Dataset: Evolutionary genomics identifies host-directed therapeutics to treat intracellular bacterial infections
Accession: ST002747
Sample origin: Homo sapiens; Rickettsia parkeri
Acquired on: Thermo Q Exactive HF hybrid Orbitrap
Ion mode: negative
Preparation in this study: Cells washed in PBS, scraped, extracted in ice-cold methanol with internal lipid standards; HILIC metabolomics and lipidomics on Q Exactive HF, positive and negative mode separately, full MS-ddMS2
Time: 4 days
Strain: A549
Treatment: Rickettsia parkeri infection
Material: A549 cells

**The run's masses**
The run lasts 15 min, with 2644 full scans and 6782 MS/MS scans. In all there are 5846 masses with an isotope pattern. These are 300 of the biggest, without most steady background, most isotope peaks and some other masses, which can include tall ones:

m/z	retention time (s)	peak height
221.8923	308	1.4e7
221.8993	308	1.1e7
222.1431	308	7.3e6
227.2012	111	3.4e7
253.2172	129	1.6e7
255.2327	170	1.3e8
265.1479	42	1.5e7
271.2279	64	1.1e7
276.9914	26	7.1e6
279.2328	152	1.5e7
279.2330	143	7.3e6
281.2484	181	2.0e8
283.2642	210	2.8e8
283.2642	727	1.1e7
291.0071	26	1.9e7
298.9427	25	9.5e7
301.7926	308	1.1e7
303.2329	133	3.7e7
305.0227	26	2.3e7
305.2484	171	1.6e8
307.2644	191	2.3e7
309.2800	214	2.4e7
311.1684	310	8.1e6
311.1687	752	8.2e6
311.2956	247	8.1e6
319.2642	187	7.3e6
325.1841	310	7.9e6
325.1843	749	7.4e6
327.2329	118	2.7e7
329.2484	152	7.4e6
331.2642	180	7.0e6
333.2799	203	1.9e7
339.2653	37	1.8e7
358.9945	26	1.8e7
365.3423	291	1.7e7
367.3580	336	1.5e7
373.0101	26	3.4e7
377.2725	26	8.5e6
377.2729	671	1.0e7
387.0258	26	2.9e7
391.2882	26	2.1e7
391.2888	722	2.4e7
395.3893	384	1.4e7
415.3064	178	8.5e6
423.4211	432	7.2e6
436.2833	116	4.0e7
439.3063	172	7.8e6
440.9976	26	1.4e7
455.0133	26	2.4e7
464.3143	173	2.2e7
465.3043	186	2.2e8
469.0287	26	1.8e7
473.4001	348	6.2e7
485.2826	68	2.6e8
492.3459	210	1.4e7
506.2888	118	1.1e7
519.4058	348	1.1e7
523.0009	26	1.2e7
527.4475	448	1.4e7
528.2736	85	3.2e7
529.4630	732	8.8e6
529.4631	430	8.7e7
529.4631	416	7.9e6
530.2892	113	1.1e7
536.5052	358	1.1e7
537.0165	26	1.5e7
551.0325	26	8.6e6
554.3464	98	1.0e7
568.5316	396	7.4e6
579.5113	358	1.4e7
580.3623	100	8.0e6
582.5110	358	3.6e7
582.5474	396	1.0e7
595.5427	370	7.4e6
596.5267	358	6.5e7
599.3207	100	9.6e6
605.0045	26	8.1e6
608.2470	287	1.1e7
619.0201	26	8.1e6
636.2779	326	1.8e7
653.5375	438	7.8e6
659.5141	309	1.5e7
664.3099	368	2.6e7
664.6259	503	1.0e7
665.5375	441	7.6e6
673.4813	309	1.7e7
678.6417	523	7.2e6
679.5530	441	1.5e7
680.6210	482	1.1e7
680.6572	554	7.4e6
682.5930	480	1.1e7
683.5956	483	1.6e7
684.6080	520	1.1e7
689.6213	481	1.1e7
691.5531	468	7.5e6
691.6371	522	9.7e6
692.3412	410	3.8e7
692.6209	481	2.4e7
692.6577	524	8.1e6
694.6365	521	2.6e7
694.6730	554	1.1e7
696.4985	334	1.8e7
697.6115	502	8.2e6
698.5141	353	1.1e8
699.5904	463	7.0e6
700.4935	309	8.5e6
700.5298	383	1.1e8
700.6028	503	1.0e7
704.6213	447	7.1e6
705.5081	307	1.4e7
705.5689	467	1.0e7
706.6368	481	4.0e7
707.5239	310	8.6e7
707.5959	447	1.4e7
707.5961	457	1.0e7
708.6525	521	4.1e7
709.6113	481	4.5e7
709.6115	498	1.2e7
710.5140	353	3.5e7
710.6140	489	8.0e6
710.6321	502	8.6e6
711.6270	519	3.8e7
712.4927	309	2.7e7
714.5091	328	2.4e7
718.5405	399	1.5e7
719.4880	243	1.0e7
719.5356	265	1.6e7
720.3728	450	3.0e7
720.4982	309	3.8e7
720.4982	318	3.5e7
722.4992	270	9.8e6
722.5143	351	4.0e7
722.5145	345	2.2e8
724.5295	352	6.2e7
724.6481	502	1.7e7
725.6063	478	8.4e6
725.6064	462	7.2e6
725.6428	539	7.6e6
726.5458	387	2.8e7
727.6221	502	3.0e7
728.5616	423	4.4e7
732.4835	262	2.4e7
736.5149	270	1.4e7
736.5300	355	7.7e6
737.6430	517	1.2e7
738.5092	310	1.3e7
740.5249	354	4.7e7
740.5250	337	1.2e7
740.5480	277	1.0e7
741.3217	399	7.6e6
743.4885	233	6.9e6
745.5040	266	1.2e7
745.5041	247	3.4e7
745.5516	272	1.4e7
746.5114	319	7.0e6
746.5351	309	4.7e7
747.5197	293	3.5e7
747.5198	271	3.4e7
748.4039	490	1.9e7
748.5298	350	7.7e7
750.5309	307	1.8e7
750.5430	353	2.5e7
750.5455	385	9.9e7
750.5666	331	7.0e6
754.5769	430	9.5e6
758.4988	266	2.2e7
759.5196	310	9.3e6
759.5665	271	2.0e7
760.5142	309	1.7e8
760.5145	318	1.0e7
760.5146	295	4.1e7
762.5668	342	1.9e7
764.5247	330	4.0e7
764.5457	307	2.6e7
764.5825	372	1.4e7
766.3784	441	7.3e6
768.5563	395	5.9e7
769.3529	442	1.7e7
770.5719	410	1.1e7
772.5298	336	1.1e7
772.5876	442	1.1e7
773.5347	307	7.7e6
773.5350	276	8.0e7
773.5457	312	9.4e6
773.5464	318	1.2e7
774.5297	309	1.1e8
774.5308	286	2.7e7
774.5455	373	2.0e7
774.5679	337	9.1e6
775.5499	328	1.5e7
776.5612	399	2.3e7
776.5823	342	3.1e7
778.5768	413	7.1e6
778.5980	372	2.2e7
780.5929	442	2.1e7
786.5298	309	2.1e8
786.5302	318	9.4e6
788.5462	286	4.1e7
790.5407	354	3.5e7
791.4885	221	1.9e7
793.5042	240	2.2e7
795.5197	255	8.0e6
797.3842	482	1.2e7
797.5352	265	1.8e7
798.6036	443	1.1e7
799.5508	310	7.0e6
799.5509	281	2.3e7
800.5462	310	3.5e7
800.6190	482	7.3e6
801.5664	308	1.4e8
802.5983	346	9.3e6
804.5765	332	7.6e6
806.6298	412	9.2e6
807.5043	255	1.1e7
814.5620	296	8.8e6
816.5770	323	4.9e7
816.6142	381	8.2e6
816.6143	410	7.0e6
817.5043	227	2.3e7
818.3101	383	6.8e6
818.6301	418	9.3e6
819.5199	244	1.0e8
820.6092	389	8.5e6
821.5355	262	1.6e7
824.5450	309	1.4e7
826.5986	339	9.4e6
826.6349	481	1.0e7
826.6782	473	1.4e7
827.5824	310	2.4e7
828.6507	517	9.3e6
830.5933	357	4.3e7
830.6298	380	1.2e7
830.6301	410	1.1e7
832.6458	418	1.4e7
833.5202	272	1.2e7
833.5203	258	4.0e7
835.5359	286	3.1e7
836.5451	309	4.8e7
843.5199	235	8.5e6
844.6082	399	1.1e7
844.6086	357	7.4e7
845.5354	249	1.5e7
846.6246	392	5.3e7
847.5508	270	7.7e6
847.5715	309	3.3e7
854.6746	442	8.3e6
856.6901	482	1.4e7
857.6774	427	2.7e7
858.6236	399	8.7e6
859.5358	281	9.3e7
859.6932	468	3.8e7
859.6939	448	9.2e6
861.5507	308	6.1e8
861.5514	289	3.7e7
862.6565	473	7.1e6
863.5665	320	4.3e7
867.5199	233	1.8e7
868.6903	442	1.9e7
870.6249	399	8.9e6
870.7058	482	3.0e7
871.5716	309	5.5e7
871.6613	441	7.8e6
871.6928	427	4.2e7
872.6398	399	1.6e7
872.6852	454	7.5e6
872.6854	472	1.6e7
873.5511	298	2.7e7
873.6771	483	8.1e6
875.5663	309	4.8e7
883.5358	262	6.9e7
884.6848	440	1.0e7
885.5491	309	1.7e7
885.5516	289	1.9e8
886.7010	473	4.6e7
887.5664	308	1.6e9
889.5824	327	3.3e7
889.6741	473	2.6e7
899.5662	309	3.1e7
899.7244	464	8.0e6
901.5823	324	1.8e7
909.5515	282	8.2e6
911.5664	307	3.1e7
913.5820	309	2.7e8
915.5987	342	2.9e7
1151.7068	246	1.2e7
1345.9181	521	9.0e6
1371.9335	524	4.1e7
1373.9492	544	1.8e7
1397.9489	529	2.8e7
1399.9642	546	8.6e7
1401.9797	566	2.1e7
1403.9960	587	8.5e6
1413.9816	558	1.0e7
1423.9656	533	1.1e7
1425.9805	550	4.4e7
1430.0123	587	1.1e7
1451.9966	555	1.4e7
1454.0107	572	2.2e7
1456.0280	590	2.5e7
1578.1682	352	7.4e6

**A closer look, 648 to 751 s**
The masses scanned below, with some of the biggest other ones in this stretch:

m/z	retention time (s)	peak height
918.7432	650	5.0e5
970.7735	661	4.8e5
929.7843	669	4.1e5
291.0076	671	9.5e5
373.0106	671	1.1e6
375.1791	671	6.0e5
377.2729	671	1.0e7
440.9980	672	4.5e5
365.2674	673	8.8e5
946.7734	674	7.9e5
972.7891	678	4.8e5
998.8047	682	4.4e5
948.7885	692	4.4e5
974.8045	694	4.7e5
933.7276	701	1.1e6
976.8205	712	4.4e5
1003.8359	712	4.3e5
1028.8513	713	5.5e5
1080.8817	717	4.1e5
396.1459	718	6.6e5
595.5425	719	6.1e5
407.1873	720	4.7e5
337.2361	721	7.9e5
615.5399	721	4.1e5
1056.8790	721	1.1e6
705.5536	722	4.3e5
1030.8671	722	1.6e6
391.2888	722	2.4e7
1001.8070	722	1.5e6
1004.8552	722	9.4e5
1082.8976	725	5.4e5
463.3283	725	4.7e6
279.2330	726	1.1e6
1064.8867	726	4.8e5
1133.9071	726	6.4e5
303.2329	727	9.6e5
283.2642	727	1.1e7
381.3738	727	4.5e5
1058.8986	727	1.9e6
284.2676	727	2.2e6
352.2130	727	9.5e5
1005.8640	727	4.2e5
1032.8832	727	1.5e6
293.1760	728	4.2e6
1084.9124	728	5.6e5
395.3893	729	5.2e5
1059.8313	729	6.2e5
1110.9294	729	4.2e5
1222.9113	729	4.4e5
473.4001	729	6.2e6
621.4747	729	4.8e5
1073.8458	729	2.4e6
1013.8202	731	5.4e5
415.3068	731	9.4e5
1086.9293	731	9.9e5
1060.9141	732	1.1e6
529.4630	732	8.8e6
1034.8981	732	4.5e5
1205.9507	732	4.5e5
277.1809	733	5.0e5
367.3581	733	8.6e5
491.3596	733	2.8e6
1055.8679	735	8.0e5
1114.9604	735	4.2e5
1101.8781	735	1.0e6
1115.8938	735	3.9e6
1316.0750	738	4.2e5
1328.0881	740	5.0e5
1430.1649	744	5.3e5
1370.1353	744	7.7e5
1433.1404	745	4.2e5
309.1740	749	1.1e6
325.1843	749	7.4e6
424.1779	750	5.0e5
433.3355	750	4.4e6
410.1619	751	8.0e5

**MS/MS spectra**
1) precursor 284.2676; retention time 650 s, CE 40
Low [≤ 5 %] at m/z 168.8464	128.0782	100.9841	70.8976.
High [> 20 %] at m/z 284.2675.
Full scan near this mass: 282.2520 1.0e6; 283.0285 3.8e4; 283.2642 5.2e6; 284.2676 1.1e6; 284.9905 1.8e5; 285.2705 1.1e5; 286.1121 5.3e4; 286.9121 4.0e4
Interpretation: Tentative composition C18H35O2-. The selected precursor is its M+1 isotope peak.

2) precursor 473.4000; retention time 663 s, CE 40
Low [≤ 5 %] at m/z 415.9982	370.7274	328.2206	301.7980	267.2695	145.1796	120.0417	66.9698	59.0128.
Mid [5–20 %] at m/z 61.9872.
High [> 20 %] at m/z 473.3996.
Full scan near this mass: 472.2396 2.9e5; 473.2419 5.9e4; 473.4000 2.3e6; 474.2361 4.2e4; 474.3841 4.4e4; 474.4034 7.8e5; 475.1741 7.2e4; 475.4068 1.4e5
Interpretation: Tentative composition C31H53O3-. This scan alone may not settle the call.

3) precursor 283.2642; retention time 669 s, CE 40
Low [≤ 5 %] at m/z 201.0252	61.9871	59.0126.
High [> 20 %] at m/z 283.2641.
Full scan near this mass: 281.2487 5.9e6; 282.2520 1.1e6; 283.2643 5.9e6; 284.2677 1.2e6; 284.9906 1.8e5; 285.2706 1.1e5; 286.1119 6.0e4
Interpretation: Tentative composition C18H35O2-.

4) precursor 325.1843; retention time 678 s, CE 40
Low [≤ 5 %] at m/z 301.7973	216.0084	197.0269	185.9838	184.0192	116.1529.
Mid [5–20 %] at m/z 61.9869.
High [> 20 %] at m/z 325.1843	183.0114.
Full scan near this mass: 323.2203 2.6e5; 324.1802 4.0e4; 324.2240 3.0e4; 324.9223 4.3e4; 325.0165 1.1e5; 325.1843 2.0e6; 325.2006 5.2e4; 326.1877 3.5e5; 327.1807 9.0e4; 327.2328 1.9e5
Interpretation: The ion is C18H29O3S-. Likely class: Benzene and substituted derivatives.
Peak assignments: 183.0114 C8H7O3S- loss of C10H22; 197.0269 C9H9O3S- loss of C9H20; 325.1843 C18H29O3S- (precursor)

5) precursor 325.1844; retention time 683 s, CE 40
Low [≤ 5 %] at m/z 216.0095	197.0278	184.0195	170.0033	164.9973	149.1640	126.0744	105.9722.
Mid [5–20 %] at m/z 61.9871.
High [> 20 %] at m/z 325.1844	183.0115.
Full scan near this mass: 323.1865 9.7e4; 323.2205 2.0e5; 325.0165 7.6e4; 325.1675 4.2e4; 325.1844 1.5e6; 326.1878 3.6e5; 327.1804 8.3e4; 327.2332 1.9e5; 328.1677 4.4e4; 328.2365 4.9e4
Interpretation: The ion is C18H29O3S-. Likely class: Benzene and substituted derivatives.
Peak assignments: 183.0115 C8H7O3S- loss of C10H22; 197.0278 C9H9O3S- loss of C9H20; 325.1844 C18H29O3S- (precursor)

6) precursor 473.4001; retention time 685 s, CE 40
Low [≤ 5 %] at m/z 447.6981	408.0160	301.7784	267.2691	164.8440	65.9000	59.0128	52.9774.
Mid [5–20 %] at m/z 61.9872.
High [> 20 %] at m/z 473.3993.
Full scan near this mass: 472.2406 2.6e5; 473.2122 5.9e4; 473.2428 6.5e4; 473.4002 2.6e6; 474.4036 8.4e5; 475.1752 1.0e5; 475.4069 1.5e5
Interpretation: Tentative composition C31H53O3-. This scan alone may not settle the call.

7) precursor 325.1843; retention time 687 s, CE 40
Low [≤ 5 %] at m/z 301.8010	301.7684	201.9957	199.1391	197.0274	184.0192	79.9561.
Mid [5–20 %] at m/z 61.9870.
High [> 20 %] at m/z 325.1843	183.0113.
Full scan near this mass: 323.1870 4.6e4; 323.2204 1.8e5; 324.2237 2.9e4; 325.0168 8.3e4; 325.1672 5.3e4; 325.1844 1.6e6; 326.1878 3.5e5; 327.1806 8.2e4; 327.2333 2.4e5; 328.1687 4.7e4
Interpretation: The ion is C18H29O3S-. Likely class: Benzene and substituted derivatives.
Peak assignments: 183.0113 C8H7O3S- loss of C10H22; 184.0192 C8H8O3S-•; 197.0274 C9H9O3S- loss of C9H20; 325.1843 C18H29O3S- (precursor)

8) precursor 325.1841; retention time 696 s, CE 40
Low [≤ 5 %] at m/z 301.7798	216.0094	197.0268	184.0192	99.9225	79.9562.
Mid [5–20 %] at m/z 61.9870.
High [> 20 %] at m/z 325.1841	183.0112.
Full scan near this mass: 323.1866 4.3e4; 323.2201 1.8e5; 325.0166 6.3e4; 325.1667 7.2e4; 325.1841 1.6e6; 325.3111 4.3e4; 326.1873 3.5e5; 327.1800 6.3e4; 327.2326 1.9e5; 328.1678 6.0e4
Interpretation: The ion is C18H29O3S-. Likely class: Benzene and substituted derivatives.
Peak assignments: 183.0112 C8H7O3S- loss of C10H22; 197.0268 C9H9O3S- loss of C9H20; 325.1841 C18H29O3S- (precursor)

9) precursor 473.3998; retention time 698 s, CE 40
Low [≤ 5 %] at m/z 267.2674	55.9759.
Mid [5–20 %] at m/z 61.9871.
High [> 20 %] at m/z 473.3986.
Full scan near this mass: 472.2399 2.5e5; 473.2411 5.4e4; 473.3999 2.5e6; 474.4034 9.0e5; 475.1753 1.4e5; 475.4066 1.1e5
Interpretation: Tentative composition C31H53O3-. This scan alone may not settle the call.

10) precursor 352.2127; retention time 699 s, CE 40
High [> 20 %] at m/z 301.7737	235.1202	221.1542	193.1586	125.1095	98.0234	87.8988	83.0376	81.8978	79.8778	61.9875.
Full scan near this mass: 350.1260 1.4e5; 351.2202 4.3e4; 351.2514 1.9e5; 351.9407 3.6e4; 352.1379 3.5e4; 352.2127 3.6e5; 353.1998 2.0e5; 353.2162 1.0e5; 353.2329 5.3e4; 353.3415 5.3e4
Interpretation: Tentative composition C19H30NO5-. This scan alone may not settle the call.
Peak assignments: 193.1586 C13H21O- loss of C6H9NO4; 221.1542 C14H21O2- loss of C5H9NO3; 235.1202 C13H17NO3-•

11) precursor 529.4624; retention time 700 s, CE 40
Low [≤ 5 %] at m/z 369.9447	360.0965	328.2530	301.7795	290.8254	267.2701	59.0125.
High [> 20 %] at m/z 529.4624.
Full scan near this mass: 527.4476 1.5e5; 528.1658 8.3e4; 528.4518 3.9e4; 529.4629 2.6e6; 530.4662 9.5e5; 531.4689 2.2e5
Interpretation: Tentative composition C35H61O3-. This scan alone may not settle the call.

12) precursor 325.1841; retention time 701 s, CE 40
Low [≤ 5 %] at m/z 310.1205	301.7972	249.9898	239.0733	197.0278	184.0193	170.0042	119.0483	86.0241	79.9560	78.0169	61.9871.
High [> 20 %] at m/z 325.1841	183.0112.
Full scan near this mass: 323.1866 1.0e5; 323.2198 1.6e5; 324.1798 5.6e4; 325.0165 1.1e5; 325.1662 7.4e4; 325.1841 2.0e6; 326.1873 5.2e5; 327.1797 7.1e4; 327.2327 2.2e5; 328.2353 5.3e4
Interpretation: The ion is C18H29O3S-. Likely class: Benzene and substituted derivatives.
Peak assignments: 183.0112 C8H7O3S- loss of C10H22; 184.0193 C8H8O3S-•; 197.0278 C9H9O3S- loss of C9H20; 325.1841 C18H29O3S- (precursor)

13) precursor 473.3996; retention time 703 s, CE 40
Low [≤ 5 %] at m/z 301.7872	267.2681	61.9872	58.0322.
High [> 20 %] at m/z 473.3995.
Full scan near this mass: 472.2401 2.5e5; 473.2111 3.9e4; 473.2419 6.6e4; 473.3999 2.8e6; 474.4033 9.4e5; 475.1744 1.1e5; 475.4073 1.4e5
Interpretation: Tentative composition C31H53O3-. This scan alone may not settle the call.

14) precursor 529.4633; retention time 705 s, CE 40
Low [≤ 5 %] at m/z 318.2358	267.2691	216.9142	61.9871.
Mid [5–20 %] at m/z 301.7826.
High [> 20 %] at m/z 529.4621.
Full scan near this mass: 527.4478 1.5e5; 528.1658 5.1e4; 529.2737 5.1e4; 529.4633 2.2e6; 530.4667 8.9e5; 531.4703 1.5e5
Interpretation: Tentative composition C35H61O3-.

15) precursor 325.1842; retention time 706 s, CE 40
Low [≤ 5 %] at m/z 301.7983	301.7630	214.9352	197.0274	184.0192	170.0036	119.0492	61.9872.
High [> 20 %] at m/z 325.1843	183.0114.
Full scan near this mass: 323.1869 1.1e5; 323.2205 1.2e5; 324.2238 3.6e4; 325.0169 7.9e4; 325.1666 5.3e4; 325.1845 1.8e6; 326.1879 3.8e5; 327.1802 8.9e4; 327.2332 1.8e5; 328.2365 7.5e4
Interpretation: [M-H]- of C18H30O3S; a weak lead is 4-dodecan-6-ylbenzenesulfonic acid, CCCCCCC(CCCCC)c1ccc(S(=O)(=O)O)cc1 or something close to it.
Peak assignments: 183.0114 C8H7O3S- loss of C10H22; 197.0274 C9H9O3S- loss of C9H20; 325.1843 C18H29O3S- (precursor)

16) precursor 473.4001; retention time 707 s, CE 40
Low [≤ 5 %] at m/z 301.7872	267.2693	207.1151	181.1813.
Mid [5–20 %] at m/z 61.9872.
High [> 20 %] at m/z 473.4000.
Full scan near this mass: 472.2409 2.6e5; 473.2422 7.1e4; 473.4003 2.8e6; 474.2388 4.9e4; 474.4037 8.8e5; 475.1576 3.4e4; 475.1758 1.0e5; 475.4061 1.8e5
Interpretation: Tentative composition C31H53O3-. This scan alone may not settle the call.

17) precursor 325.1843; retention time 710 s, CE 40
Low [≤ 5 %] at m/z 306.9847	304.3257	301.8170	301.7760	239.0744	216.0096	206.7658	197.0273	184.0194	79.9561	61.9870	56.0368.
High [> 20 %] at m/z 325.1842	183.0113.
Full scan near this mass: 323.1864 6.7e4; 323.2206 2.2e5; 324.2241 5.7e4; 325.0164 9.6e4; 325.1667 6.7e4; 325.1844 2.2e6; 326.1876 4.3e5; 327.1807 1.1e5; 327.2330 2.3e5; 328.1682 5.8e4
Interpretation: The ion is C18H29O3S-. This scan alone may not settle the call.
Peak assignments: 183.0113 C8H7O3S- loss of C10H22; 197.0273 C9H9O3S- loss of C9H20; 325.1842 C18H29O3S- (precursor)

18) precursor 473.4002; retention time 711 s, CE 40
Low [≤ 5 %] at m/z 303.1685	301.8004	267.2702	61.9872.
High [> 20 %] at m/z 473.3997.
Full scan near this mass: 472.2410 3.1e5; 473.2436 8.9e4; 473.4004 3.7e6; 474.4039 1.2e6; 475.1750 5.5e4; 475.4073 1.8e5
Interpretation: Tentative composition C31H53O3-. This scan alone may not settle the call.

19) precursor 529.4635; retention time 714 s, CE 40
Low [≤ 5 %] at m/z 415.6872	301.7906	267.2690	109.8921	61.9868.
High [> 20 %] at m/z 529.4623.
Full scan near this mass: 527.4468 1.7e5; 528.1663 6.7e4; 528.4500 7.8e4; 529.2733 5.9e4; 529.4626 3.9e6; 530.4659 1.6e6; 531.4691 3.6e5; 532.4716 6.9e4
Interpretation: Tentative composition C35H61O3-.

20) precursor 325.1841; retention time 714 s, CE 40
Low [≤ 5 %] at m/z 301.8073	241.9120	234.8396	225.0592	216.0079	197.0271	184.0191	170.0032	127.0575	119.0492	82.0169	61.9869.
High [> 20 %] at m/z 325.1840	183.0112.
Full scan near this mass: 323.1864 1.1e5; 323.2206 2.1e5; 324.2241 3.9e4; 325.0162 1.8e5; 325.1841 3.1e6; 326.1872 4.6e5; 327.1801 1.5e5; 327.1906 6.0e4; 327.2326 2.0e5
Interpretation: [M-H]- of C18H30O3S; a weak lead is 4-dodecan-6-ylbenzenesulfonic acid, CCCCCCC(CCCCC)c1ccc(S(=O)(=O)O)cc1 or something close to it. Likely class: Benzene and substituted derivatives. This scan alone may not settle the call.
Peak assignments: 183.0112 C8H7O3S- loss of C10H22; 197.0271 C9H9O3S- loss of C9H20; 325.1840 C18H29O3S- (precursor)

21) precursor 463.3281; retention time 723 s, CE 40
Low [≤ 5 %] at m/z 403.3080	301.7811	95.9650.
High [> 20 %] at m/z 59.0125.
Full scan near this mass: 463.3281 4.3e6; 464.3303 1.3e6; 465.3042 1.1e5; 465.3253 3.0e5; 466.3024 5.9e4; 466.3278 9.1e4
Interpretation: Tentative composition C24H47O8-. This scan alone may not settle the call.

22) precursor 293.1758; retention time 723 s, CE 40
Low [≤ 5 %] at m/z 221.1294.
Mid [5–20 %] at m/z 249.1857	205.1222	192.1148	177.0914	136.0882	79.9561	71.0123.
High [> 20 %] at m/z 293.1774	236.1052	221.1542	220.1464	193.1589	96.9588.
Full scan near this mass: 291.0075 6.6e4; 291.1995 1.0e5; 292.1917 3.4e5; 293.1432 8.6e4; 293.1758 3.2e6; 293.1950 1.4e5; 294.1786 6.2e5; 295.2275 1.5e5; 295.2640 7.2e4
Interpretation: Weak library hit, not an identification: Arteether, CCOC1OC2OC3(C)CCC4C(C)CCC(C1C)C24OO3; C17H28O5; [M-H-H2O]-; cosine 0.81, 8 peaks. Ranked ion formulas (unconfirmed): C17H25O4- 0.85. Assuming C17H25O4-: assigned product ions: 249.1857 C16H25O2-, 221.1542 C14H21O2-, 205.1222 C13H17O2-, 193.1589 C13H21O-, 177.0914 C11H13O2-. Precursor loses CO2 to 249.1857.

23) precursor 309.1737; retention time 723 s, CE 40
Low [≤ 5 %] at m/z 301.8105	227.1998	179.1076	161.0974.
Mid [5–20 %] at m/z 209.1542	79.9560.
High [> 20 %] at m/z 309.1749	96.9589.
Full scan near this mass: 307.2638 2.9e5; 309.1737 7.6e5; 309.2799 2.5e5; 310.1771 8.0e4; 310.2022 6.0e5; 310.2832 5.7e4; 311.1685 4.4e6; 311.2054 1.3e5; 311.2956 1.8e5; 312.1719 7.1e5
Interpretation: The ion is C14H29O5S-. This scan alone may not settle the call.

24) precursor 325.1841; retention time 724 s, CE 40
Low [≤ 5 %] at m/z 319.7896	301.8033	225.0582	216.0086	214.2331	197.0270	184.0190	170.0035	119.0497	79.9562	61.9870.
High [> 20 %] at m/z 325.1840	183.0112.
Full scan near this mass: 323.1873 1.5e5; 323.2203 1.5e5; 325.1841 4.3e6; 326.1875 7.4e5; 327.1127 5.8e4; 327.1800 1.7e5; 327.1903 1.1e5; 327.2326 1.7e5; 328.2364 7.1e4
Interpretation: [M-H]- of C18H30O3S; a weak lead is 4-dodecan-6-ylbenzenesulfonic acid, CCCCCCC(CCCCC)c1ccc(S(=O)(=O)O)cc1 or something close to it. Likely class: Benzene and substituted derivatives.
Peak assignments: 183.0112 C8H7O3S- loss of C10H22; 197.0270 C9H9O3S- loss of C9H20; 325.1840 C18H29O3S- (precursor)

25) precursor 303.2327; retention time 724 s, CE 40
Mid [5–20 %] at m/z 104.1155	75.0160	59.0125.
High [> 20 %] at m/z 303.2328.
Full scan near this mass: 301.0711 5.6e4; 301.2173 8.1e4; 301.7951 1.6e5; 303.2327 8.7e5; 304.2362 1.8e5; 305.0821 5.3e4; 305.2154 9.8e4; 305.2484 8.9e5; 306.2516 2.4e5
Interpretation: Tentative composition C20H31O2-. This scan alone may not settle the call.

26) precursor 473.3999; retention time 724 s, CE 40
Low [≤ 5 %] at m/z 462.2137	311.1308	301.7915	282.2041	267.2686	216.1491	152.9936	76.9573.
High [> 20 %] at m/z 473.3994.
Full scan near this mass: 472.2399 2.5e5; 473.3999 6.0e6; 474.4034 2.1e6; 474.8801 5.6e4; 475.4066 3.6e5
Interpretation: Tentative composition C31H53O3-. This scan alone may not settle the call.

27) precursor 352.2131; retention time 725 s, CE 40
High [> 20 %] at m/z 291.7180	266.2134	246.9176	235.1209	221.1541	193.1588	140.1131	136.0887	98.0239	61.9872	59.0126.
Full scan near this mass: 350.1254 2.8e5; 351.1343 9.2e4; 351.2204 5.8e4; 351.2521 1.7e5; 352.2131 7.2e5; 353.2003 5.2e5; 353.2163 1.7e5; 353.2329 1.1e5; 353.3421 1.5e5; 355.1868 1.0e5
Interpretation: Tentative composition C19H30NO5-. This scan alone may not settle the call.

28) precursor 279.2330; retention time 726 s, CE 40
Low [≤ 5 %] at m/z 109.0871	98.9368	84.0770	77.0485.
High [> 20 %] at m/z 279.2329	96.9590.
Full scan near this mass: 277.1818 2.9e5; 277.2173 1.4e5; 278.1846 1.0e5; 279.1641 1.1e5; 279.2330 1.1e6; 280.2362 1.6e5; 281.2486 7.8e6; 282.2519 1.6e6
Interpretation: Tentative composition C18H31O2-.

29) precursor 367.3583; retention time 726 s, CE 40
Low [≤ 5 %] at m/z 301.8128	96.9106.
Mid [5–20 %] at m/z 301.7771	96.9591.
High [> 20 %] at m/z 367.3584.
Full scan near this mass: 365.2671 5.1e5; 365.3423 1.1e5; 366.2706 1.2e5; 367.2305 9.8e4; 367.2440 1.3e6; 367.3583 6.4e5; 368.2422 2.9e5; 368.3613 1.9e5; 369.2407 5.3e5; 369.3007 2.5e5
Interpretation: Tentative composition C24H47O2-. This scan alone may not settle the call. The spectrum may be mixed.

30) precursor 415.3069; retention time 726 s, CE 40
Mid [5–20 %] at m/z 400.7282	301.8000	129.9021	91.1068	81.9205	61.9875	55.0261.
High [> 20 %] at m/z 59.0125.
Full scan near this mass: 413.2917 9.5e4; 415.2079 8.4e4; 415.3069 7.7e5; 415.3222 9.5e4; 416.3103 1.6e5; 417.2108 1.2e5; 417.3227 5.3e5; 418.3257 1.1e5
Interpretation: Tentative composition C23H43O6-. This scan alone may not settle the call.

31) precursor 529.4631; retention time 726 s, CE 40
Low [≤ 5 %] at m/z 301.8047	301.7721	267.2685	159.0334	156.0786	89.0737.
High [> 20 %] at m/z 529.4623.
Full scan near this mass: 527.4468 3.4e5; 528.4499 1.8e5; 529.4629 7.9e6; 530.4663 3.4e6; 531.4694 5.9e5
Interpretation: Tentative composition C35H61O3-. This scan alone may not settle the call.

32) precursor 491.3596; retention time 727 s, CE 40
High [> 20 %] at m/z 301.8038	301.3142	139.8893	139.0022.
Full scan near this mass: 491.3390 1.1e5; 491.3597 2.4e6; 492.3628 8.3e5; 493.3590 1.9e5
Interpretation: Tentative composition C26H51O8-. This scan alone may not settle the call. Some main peaks are unassigned, so the spectrum may be mixed.

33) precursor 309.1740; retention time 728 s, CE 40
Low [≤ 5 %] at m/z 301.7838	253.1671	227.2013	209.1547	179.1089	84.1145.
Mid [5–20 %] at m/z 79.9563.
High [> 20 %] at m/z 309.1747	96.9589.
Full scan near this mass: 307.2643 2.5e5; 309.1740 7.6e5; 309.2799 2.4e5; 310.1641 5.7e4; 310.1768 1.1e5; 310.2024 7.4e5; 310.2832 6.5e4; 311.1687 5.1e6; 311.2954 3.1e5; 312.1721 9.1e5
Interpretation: The ion is C14H29O5S-. This scan alone may not settle the call.

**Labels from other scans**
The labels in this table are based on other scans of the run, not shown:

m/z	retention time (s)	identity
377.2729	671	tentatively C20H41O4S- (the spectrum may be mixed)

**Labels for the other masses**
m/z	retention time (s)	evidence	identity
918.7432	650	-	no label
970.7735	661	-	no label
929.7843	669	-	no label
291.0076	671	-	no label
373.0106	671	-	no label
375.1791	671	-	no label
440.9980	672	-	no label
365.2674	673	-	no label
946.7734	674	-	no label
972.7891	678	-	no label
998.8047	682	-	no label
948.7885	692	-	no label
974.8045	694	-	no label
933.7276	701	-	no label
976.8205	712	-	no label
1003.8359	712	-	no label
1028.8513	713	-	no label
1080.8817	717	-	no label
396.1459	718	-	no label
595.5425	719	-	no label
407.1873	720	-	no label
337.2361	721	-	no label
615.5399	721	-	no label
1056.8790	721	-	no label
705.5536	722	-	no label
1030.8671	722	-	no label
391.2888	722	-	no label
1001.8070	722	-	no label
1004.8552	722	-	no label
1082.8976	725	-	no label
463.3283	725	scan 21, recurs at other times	tentatively C24H47O8- (perhaps background, or a peak's tail)
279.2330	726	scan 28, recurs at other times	tentatively C18H31O2- (perhaps background, or a peak's tail)
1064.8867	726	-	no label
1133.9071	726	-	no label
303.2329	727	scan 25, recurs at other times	tentatively C20H31O2- (perhaps background, or a peak's tail)
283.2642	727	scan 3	tentatively C18H35O2-
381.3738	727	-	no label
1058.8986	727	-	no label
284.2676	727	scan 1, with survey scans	probably an isotope peak of 283.2642
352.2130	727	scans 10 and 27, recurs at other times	tentatively C19H30NO5- (perhaps background, or a peak's tail)
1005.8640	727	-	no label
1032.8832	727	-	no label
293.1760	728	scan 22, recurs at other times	no label (perhaps background, or a peak's tail)
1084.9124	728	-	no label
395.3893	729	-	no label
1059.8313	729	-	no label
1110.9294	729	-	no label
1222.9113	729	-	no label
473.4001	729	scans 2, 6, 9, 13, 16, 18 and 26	tentatively C31H53O3-
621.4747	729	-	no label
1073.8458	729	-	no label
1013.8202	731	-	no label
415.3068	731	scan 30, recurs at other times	tentatively C23H43O6- (perhaps background, or a peak's tail)
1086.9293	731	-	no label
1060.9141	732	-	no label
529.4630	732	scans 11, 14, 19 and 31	tentatively C35H61O3-
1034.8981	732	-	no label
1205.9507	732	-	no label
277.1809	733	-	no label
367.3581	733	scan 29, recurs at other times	tentatively C24H47O2- (the spectrum may be mixed) (perhaps background, or a peak's tail)
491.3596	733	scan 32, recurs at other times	tentatively C26H51O8- (the spectrum may be mixed) (perhaps background, or a peak's tail)
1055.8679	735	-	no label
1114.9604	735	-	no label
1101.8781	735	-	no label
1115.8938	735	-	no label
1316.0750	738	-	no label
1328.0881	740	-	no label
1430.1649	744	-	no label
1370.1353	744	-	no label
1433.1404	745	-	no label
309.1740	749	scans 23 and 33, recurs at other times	probably C14H29O5S- (perhaps background, or a peak's tail)
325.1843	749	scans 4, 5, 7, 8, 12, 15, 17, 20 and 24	tentatively 4-dodecan-6-ylbenzenesulfonic acid or an isomer, C18H30O3S [M-H]-, usually a lab contaminant
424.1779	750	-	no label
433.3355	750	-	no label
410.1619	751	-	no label